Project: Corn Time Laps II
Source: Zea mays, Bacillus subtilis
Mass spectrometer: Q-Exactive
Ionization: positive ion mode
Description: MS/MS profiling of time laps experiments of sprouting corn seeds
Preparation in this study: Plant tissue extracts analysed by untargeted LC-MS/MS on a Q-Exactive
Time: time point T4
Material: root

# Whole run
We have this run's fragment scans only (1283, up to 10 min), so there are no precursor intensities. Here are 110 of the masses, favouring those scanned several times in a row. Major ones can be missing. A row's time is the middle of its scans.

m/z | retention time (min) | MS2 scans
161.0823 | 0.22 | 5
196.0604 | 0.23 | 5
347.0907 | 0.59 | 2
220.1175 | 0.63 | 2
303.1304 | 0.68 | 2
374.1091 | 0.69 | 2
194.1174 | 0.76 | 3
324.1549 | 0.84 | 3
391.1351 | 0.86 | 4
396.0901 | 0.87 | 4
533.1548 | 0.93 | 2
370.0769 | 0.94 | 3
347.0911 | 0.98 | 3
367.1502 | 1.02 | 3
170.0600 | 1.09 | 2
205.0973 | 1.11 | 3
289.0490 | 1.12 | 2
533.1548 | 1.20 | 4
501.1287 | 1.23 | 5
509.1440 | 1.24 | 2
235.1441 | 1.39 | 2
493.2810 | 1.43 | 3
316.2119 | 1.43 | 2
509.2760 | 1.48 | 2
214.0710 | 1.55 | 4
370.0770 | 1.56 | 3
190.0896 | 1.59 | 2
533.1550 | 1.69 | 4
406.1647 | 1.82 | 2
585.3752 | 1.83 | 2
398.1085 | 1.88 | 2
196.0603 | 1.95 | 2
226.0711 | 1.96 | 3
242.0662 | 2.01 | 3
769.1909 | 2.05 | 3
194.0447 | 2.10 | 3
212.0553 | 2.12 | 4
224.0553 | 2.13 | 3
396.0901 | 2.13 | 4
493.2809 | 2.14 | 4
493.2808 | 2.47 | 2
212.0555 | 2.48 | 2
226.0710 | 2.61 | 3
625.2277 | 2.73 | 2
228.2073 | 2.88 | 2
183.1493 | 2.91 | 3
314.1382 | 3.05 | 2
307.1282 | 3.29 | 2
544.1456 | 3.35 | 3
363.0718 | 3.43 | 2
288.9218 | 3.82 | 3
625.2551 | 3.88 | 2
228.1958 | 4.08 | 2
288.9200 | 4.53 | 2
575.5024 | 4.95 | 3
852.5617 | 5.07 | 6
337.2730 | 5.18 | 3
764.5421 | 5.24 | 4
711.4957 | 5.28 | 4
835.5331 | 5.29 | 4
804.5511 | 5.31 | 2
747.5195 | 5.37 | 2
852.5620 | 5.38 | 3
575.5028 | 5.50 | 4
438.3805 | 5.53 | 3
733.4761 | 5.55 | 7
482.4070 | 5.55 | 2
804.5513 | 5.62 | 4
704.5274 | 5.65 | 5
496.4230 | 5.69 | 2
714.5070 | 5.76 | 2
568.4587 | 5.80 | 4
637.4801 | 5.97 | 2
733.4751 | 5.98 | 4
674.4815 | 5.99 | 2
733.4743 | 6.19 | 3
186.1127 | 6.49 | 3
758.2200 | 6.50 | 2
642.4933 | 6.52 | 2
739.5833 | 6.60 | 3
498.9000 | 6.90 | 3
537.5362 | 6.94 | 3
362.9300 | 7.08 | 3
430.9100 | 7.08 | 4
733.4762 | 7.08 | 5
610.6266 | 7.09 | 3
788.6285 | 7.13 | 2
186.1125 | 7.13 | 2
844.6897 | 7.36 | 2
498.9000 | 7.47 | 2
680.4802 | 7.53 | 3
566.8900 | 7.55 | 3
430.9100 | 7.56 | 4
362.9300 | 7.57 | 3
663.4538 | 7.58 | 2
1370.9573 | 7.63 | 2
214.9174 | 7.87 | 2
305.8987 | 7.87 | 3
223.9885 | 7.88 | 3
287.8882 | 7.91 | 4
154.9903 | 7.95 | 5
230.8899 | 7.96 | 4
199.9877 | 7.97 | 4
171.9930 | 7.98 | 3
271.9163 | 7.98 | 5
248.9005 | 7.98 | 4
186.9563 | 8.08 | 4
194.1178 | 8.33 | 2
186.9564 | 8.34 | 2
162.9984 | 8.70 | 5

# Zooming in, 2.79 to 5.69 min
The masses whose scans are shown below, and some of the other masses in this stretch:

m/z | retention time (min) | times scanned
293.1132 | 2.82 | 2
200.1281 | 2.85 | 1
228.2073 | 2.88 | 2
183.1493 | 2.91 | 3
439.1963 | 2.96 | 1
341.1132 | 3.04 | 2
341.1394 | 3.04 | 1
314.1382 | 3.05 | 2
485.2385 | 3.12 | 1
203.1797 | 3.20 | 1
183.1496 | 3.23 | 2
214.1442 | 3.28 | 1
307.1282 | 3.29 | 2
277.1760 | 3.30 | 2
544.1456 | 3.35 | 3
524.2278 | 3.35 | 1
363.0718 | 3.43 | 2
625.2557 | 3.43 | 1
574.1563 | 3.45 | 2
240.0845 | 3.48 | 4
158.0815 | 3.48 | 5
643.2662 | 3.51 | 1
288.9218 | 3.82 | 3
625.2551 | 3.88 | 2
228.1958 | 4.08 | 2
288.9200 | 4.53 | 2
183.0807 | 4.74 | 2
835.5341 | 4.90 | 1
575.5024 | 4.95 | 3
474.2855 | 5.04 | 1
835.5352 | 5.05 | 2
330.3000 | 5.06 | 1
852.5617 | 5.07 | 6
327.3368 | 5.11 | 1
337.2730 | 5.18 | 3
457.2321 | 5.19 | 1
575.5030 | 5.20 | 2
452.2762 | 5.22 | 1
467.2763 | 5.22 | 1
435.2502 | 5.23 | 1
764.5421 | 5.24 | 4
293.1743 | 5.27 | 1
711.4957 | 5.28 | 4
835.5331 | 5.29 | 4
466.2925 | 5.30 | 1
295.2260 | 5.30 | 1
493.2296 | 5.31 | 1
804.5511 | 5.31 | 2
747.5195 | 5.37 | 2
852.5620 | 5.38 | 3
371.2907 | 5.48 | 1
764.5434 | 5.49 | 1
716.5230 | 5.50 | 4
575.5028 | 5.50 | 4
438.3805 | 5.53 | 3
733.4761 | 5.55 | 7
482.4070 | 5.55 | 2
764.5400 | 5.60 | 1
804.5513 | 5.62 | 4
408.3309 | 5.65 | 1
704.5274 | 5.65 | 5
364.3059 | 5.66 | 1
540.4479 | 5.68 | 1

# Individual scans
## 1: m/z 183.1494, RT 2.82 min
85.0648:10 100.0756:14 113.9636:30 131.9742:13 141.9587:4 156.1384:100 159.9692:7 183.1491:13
C10H19N2O+; most likely C10H18N2O as [M+H]+. No structure assigned. (p = 0.94).
Peak assignments: m/z 85.0648 C5H9O+ (C5H10N2 lost); m/z 100.0756 C5H10NO+ (C5H9N lost); m/z 156.1384 C9H18NO+ (HCN lost); m/z 183.1491 precursor

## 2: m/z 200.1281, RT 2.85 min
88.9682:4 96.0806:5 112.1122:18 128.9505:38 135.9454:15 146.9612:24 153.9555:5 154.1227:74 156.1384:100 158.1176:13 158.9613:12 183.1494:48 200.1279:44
C10H18NO3+; most likely C10H17NO3 as [M+H]+. No structure assigned. (p = 0.76).
Possible structures for C10H17NO3 [M+H]+ (probability): 1-acetamido-4-methylcyclohexane-1-carboxylic acid, CC(=O)NC1(C(=O)O)CCC(C)CC1: 0.16; not listed: 0.84
Peak assignments: m/z 96.0806 C6H10N+ (C4H8O3 lost); m/z 112.1122 C7H14N+ (C3H4O3 lost); m/z 154.1227 C9H16NO+ (CH2O2 lost); m/z 156.1384 C9H18NO+ (CO2 lost); m/z 158.1176 C8H16NO2+ (C2H2O lost); m/z 200.1279 precursor

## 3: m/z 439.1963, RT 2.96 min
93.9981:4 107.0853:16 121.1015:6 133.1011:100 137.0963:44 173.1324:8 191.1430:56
The ion is C22H31O9+. (p = 0.94).
Peak assignments: m/z 107.0853 C8H11+; m/z 121.1015 C9H13+; m/z 133.1011 C10H13+; m/z 137.0963 C9H13O+; m/z 173.1324 C13H17+; m/z 191.1430 C13H19O+

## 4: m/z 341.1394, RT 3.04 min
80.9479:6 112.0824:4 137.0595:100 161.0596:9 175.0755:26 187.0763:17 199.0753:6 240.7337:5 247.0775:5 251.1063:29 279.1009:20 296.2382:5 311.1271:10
[M+H-H2O]+ of C20H22O6; a weak lead is pinoresinol, COc1cc(C2OCC3C(c4ccc(O)c(OC)c4)OCC23)ccc1O or something close to it. (p = 0.54).
Possible structures for C20H22O6 [M+H-H2O]+ (probability): pinoresinol, COc1cc(C2OCC3C(c4ccc(O)c(OC)c4)OCC23)ccc1O: 0.37; Dehydrodiconiferyl alcohol, COc1cc(C2Oc3c(OC)cc(C=CCO)cc3C2CO)ccc1O: 0.09; not listed: 0.54
Peak assignments: m/z 137.0595 C8H9O2+; m/z 161.0596 C10H9O2+ (C10H12O3 lost); m/z 175.0755 C11H11O2+ (C9H10O3 lost); m/z 187.0763 C12H11O2+ (C8H10O3 lost); m/z 199.0753 C13H11O2+ (C7H10O3 lost); m/z 251.1063 C17H15O2+ (C3H6O3 lost); m/z 279.1009 C18H15O3+ (C2H6O2 lost); m/z 311.1271 C19H19O4+ (CH2O lost)

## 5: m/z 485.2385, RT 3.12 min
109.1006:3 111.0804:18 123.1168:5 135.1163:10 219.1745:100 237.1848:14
The ion is C24H37O10+. (p = 0.95). Likely class: Prenol lipids.
Peak assignments: m/z 111.0804 C7H11O+; m/z 123.1168 C9H15+; m/z 135.1163 C10H15+; m/z 219.1745 C15H23O+; m/z 237.1848 C15H25O2+

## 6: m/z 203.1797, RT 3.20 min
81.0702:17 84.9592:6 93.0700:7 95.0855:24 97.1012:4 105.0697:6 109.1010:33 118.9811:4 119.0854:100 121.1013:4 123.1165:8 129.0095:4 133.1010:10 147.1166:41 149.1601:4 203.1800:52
The ion is C15H23+. (p = 1.00).
Peak assignments: m/z 81.0702 C6H9+ (C9H14 lost); m/z 93.0700 C7H9+ (C8H14 lost); m/z 95.0855 C7H11+ (C8H12 lost); m/z 97.1012 C7H13+ (C8H10 lost); m/z 105.0697 C8H9+ (C7H14 lost); m/z 109.1010 C8H13+ (C7H10 lost); m/z 119.0854 C9H11+ (C6H12 lost); m/z 121.1013 C9H13+ (C6H10 lost); m/z 123.1165 C9H15+ (C6H8 lost); m/z 133.1010 C10H13+ (C5H10 lost); m/z 147.1166 C11H15+ (C4H8 lost); m/z 203.1800 precursor

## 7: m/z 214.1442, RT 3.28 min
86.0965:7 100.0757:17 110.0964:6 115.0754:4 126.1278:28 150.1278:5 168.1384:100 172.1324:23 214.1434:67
C11H20NO3+; most likely C11H19NO3 as [M+H]+. No structure assigned. (p = 0.96). Likely class: Carboxylic acids and derivatives.
Possible structures for C11H19NO3 [M+H]+ (probability): 4-methyl-2-[[(Z)-4-oxopent-2-en-2-yl]amino]pentanoic acid, CC(=O)C=C(C)NC(CC(C)C)C(=O)O: 0.30; CCC(C)C(NC(C)=CC(C)=O)C(=O)O (in silico): 0.03; not listed: 0.67
Peak assignments: m/z 86.0965 C5H12N+ (C6H8O3 lost); m/z 100.0757 C5H10NO+ (C6H10O2 lost); m/z 110.0964 C7H12N+ (C4H8O3 lost); m/z 115.0754 C6H11O2+ (C5H9NO lost); m/z 126.1278 C8H16N+ (C3H4O3 lost); m/z 150.1278 C10H16N+ (CH2O2 + H2O lost); m/z 168.1384 C10H18NO+ (CH2O2 lost); m/z 172.1324 C9H18NO2+ (C2H2O lost); m/z 214.1434 precursor

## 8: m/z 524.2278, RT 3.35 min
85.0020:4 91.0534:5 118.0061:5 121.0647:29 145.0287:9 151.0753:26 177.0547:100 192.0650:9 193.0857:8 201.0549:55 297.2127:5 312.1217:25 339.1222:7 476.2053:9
Best ion formula, uncertain: C29H34NO8+. Another ion of the same compound would help confirm this. (p = 0.59).
Peak assignments: m/z 91.0534 C7H7+; m/z 121.0647 C8H9O+; m/z 145.0287 C9H5O2+; m/z 151.0753 C9H11O2+; m/z 177.0547 C10H9O3+; m/z 192.0650 C10H10NO3+; m/z 193.0857 C11H13O3+; m/z 201.0549 C12H9O3+; m/z 312.1217 C18H18NO4+; m/z 339.1222 C20H19O5+ (C9H15NO3 lost); m/z 476.2053 C28H30NO6+ (CH4O2 lost)

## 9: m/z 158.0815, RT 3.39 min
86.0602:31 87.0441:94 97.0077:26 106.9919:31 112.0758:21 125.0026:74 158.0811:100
Best ion formula, uncertain: C7H12NO3+. (p = 0.76).
Peak assignments: m/z 86.0602 C4H8NO+ (C3H4O2 lost); m/z 87.0441 C4H7O2+ (C3H5NO lost); m/z 112.0758 C6H10NO+ (CH2O2 lost); m/z 158.0811 precursor

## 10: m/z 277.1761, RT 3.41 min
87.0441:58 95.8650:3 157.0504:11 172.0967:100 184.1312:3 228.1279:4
Best ion formula, uncertain: C12H25N2O5+. This scan alone may not settle the call. (p = 0.88).
Peak assignments: m/z 87.0441 C4H7O2+ (C8H18N2O3 lost); m/z 172.0967 C8H14NO3+ (C4H11NO2 lost)

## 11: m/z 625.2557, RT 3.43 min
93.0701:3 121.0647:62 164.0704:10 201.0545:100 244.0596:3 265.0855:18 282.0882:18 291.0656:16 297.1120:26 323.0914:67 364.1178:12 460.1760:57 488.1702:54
[M+H]+ of C36H36N2O8; a weak lead is Cannabisin D, COc1cc(C2c3cc(O)c(OC)cc3C=C(C(=O)NCCc3ccc(O)cc3)C2C(=O)NCCc2ccc(O)cc2)ccc1O or something close to it. (p = 0.52).
Possible structures for C36H36N2O8 [M+H]+ (probability): Cannabisin D, COc1cc(C2c3cc(O)c(OC)cc3C=C(C(=O)NCCc3ccc(O)cc3)C2C(=O)NCCc2ccc(O)cc2)ccc1O: 0.32; COc1cc(C2c3cc(O)c(OC)cc3C(=CC(=O)NCCc3ccc(O)cc3)C2C(=O)NCCc2ccc(O)cc2)ccc1O: 0.08; Grossamide or its isomer, COc1cc(C2Oc3c(OC)cc(C=CC(=O)NCCc4ccc(O)cc4)cc3C2C(=O)NCCc2ccc(O)cc2)ccc1O: 0.06; Heliotropamide, COc1cc(C=C2C(=O)N(CCc3ccc(O)cc3)C(c3ccc(O)c(OC)c3)C2C(=O)NCCc2ccc(O)cc2)ccc1O: 0.03; COc1cc(C=C(C(=O)NCCc2ccc(O)cc2)C(=Cc2ccc(O)c(OC)c2)C(=O)NCCc2ccc(O)cc2)ccc1O: 0.03; not listed: 0.48
Peak assignments: m/z 121.0647 C8H9O+; m/z 164.0704 C9H10NO2+; m/z 201.0545 C12H9O3+; m/z 265.0855 C17H13O3+; m/z 282.0882 C17H14O4+•; m/z 291.0656 C18H11O4+; m/z 297.1120 C18H17O4+; m/z 323.0914 C19H15O5+; m/z 364.1178 C21H18NO5+; m/z 460.1760 C27H26NO6+ (C9H11NO2 lost); m/z 488.1702 C28H26NO7+ (C8H11NO lost)

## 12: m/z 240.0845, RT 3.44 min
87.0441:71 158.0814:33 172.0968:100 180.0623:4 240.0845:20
By mass alone: 158.0814 C7H12NO3+, 87.0441 C4H7O2+. Formula candidates: C9H15NNaO5+ 0.22.

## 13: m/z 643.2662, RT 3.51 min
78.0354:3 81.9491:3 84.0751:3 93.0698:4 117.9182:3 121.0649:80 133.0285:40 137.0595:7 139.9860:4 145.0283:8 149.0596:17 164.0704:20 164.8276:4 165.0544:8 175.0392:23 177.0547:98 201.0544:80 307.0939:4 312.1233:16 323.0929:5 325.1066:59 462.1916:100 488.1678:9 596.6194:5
Tentatively Cannabisin E, COc1cc(C(O)C(Oc2ccc(C=CC(=O)NCCc3ccc(O)cc3)cc2OC)C(=O)NCCc2ccc(O)cc2)ccc1O (C36H38N2O9, [M+H]+). (p = 0.60).
Possible structures for C36H38N2O9 [M+H]+ (probability): Cannabisin E, COc1cc(C(O)C(Oc2ccc(C=CC(=O)NCCc3ccc(O)cc3)cc2OC)C(=O)NCCc2ccc(O)cc2)ccc1O: 0.60; COc1cc(C=CC(=O)NCCc2ccc(O)cc2)cc(OC(C(=O)NCCc2ccc(O)cc2)C(O)c2ccc(O)c(OC)c2)c1: 0.11; not listed: 0.29
Peak assignments: m/z 121.0649 C8H9O+; m/z 133.0285 C8H5O2+; m/z 137.0595 C8H9O2+; m/z 145.0283 C9H5O2+; m/z 149.0596 C9H9O2+; m/z 164.0704 C9H10NO2+; m/z 165.0544 C9H9O3+; m/z 175.0392 C10H7O3+; m/z 177.0547 C10H9O3+; m/z 201.0544 C12H9O3+; m/z 307.0939 C14H15N2O6+; m/z 312.1233 C18H18NO4+; m/z 323.0929 C19H15O5+; m/z 325.1066 C19H17O5+; m/z 462.1916 C27H28NO6+ (C9H11NO3 lost); m/z 488.1678 C28H26NO7+ (C8H13NO2 lost)

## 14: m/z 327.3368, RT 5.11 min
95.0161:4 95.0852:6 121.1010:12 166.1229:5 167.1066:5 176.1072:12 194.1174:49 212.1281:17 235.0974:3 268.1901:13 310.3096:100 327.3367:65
C20H43N2O+; most likely C20H42N2O as [M+H]+. No structure assigned. (p = 0.91). Likely class: Fatty Acyls.
Peak assignments: m/z 95.0852 C7H11+; m/z 121.1010 C9H13+; m/z 310.3096 C20H40NO+ (NH3 lost); m/z 327.3367 precursor

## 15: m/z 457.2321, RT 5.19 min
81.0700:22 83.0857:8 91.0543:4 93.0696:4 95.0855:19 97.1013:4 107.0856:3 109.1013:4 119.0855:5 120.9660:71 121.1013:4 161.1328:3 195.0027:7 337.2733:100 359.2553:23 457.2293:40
The ion is C21H39NaO7P+.

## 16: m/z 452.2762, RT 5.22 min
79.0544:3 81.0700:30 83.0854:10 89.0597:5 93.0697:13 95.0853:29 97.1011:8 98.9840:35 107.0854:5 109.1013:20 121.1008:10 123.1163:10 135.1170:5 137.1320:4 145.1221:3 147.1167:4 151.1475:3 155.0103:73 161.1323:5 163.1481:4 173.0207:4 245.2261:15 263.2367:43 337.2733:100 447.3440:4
The ion is C21H43NO7P+. (p = 0.99). Likely class: Glycerophospholipids.
Peak assignments: m/z 81.0700 C6H9+; m/z 83.0854 C6H11+; m/z 89.0597 C4H9O2+; m/z 93.0697 C7H9+; m/z 95.0853 C7H11+; m/z 97.1011 C7H13+; m/z 98.9840 H4O4P+; m/z 107.0854 C8H11+; m/z 109.1013 C8H13+; m/z 121.1008 C9H13+; m/z 123.1163 C9H15+; m/z 135.1170 C10H15+; m/z 137.1320 C10H17+; m/z 155.0103 C3H8O5P+; m/z 161.1323 C12H17+; m/z 163.1481 C12H19+; m/z 173.0207 C3H10O6P+; m/z 245.2261 C18H29+; m/z 263.2367 C18H31O+

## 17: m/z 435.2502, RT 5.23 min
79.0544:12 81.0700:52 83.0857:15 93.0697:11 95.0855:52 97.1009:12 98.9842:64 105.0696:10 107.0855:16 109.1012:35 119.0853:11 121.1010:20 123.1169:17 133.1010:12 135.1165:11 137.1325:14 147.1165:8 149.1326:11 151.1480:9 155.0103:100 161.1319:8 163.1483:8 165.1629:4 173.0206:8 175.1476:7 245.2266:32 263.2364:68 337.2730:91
A weak lead: LPA 18:2, C21H39O7P, [M+H]+. (p = 0.50).
Peak assignments: m/z 79.0544 C6H7+; m/z 81.0700 C6H9+; m/z 83.0857 C6H11+; m/z 93.0697 C7H9+; m/z 95.0855 C7H11+; m/z 97.1009 C7H13+; m/z 98.9842 H4O4P+; m/z 105.0696 C8H9+; m/z 107.0855 C8H11+; m/z 109.1012 C8H13+; m/z 119.0853 C9H11+; m/z 121.1010 C9H13+; m/z 123.1169 C9H15+; m/z 133.1010 C10H13+; m/z 135.1165 C10H15+; m/z 137.1325 C10H17+; m/z 147.1165 C11H15+; m/z 149.1326 C11H17+; m/z 151.1480 C11H19+; m/z 155.0103 C3H8O5P+; m/z 161.1319 C12H17+; m/z 163.1483 C12H19+; m/z 165.1629 C12H21+; m/z 173.0206 C3H10O6P+; m/z 175.1476 C13H19+; m/z 245.2266 C18H29+; m/z 263.2364 C18H31O+ (C3H9O6P lost); m/z 337.2730 C21H37O3+ (H3PO4 lost)

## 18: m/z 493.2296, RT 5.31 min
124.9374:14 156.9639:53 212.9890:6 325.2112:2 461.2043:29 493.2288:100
Mass differences fit CH4O to 461.2043. Formula candidates: C23H43O5P2S+ 0.09.

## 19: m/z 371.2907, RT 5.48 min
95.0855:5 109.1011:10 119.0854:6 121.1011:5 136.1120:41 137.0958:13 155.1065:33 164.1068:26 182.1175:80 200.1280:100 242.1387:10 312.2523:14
The ion is C20H39N2O4+. (p = 1.00). Likely class: Fatty Acyls.
Peak assignments: m/z 95.0855 C7H11+; m/z 109.1011 C8H13+; m/z 119.0854 C9H11+; m/z 121.1011 C9H13+; m/z 136.1120 C9H14N+; m/z 137.0958 C9H13O+; m/z 155.1065 C9H15O2+; m/z 164.1068 C10H14NO+; m/z 182.1175 C10H16NO2+ (C10H23NO2 lost); m/z 200.1280 C10H18NO3+ (C10H21NO lost); m/z 242.1387 C12H20NO4+ (C8H19N lost); m/z 312.2523 C18H34NO3+ (C2H5NO lost)

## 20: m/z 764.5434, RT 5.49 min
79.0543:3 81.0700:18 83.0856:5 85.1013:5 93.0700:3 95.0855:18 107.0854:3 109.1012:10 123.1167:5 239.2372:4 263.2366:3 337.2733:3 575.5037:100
PG 34:2, C40H75O10P, [M+NH4]+; phosphatidylglycerol (or its isomer BMP) by its class-specific fragments.
Peak assignments: m/z 81.0700 C6H9+; m/z 83.0856 C6H11+; m/z 85.1013 C6H13+; m/z 95.0855 C7H11+; m/z 109.1012 C8H13+; m/z 123.1167 C9H15+; m/z 575.5037 C37H67O4+

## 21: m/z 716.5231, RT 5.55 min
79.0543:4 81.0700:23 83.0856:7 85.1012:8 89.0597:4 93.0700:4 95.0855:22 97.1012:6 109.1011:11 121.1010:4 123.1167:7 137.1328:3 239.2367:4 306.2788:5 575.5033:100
Level 3: PE 34:2 | C39H74NO8P | [M+H]+. Sum composition; the individual chains are not resolved.
Peak assignments: m/z 81.0700 C6H9+; m/z 83.0856 C6H11+; m/z 85.1012 C6H13+; m/z 93.0700 C7H9+; m/z 95.0855 C7H11+; m/z 97.1012 C7H13+; m/z 109.1011 C8H13+; m/z 121.1010 C9H13+; m/z 123.1167 C9H15+; m/z 239.2367 C16H31O+; m/z 306.2788 C20H36NO+; m/z 575.5033 C37H67O4+ (C2H8NO4P lost)

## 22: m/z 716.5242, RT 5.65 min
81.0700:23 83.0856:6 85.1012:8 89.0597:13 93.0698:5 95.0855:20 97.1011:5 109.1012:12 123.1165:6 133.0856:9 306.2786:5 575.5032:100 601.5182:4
[M+H]+ of PE 34:2, C39H74NO8P (rule-based lipid annotation). Only the total of carbons and double bonds is known.
Peak assignments: m/z 81.0700 C6H9+; m/z 83.0856 C6H11+; m/z 85.1012 C6H13+; m/z 93.0698 C7H9+; m/z 95.0855 C7H11+; m/z 97.1011 C7H13+; m/z 109.1012 C8H13+; m/z 123.1165 C9H15+; m/z 306.2786 C20H36NO+; m/z 575.5032 C37H67O4+ (C2H8NO4P lost)

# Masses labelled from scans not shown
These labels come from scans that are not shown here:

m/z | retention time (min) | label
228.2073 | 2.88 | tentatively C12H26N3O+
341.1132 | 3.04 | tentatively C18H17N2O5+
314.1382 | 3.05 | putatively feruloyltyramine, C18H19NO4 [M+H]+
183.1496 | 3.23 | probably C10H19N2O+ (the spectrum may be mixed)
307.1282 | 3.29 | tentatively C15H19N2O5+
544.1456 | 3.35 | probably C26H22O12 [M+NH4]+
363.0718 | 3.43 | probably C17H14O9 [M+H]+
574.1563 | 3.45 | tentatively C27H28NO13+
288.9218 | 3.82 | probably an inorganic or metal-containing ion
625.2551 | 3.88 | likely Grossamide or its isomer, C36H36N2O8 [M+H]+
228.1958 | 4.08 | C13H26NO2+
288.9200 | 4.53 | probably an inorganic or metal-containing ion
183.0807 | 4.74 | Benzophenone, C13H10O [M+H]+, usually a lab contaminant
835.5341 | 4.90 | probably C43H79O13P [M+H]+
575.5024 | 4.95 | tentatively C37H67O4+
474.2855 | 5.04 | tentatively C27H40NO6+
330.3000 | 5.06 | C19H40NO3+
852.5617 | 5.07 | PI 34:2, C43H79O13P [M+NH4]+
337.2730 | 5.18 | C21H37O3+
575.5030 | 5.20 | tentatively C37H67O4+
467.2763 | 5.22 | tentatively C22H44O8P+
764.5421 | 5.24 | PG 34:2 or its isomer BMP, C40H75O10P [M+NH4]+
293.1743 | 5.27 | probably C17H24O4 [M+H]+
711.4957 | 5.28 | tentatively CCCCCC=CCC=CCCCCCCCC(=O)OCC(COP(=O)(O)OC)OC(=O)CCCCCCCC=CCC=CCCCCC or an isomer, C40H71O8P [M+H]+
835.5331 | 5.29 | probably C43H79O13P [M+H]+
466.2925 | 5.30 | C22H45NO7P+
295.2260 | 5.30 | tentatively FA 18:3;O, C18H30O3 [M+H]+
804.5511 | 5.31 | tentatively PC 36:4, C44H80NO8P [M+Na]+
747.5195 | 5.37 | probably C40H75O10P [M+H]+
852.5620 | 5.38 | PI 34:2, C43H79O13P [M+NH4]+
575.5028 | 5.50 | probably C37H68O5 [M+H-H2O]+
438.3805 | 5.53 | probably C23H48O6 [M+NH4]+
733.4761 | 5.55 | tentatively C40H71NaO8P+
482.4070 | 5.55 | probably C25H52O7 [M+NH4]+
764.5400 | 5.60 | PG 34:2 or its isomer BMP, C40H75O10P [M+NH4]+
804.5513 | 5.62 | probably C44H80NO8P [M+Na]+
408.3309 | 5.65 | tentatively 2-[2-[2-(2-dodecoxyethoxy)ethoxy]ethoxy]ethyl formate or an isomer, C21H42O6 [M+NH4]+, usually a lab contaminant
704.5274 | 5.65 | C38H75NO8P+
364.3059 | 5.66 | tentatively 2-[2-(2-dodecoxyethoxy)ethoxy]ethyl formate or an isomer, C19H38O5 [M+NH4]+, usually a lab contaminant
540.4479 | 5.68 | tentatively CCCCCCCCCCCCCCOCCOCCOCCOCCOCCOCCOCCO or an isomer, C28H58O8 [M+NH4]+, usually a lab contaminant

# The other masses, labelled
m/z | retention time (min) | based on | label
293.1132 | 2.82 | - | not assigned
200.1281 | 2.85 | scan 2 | probably C10H17NO3 [M+H]+
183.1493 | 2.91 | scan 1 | probably C10H18N2O [M+H]+
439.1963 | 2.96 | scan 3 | C22H31O9+
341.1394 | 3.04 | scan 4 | tentatively pinoresinol or an isomer, C20H22O6 [M+H-H2O]+
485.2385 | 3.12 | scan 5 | C24H37O10+
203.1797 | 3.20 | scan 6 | C15H23+
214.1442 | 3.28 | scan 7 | probably C11H19NO3 [M+H]+
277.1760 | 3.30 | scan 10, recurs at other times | tentatively C12H25N2O5+ (perhaps background, or a peak's tail)
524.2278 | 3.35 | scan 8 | tentatively C29H34NO8+
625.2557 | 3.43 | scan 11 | tentatively Cannabisin D or an isomer, C36H36N2O8 [M+H]+
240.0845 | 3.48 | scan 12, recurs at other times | not assigned (perhaps background, or a peak's tail)
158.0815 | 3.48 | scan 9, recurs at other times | tentatively C7H12NO3+ (perhaps background, or a peak's tail)
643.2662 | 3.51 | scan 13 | tentatively Cannabisin E, C36H38N2O9 [M+H]+
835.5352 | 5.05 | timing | probably [M+H]+ of the molecule that gives 852.5617 (PI 34:2)
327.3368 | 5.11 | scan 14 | probably C20H42N2O [M+H]+
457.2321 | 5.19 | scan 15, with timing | probably [M+Na]+ of the molecule that gives 435.2502 (tentatively LPA 18:2)
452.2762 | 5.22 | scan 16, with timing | probably [M+NH4]+ of the molecule that gives 435.2502 (tentatively LPA 18:2)
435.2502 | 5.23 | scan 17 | tentatively LPA 18:2, C21H39O7P [M+H]+
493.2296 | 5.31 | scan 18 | not assigned
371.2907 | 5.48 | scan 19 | C20H39N2O4+
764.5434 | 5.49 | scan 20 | PG 34:2 or its isomer BMP, C40H75O10P [M+NH4]+
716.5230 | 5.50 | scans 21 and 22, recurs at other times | PE 34:2, C39H74NO8P [M+H]+ (perhaps background, or a peak's tail)

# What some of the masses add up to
- At 5.07 min, 2 masses probably come from one molecule, PI 34:2 (C43H79O13P): 852.5617 [M+NH4]+ and 835.5352 [M+H]+.
- At 5.23 min, 3 masses probably come from one molecule, tentatively LPA 18:2 (C21H39O7P): 435.2502 [M+H]+, 457.2321 [M+Na]+ and 452.2762 [M+NH4]+.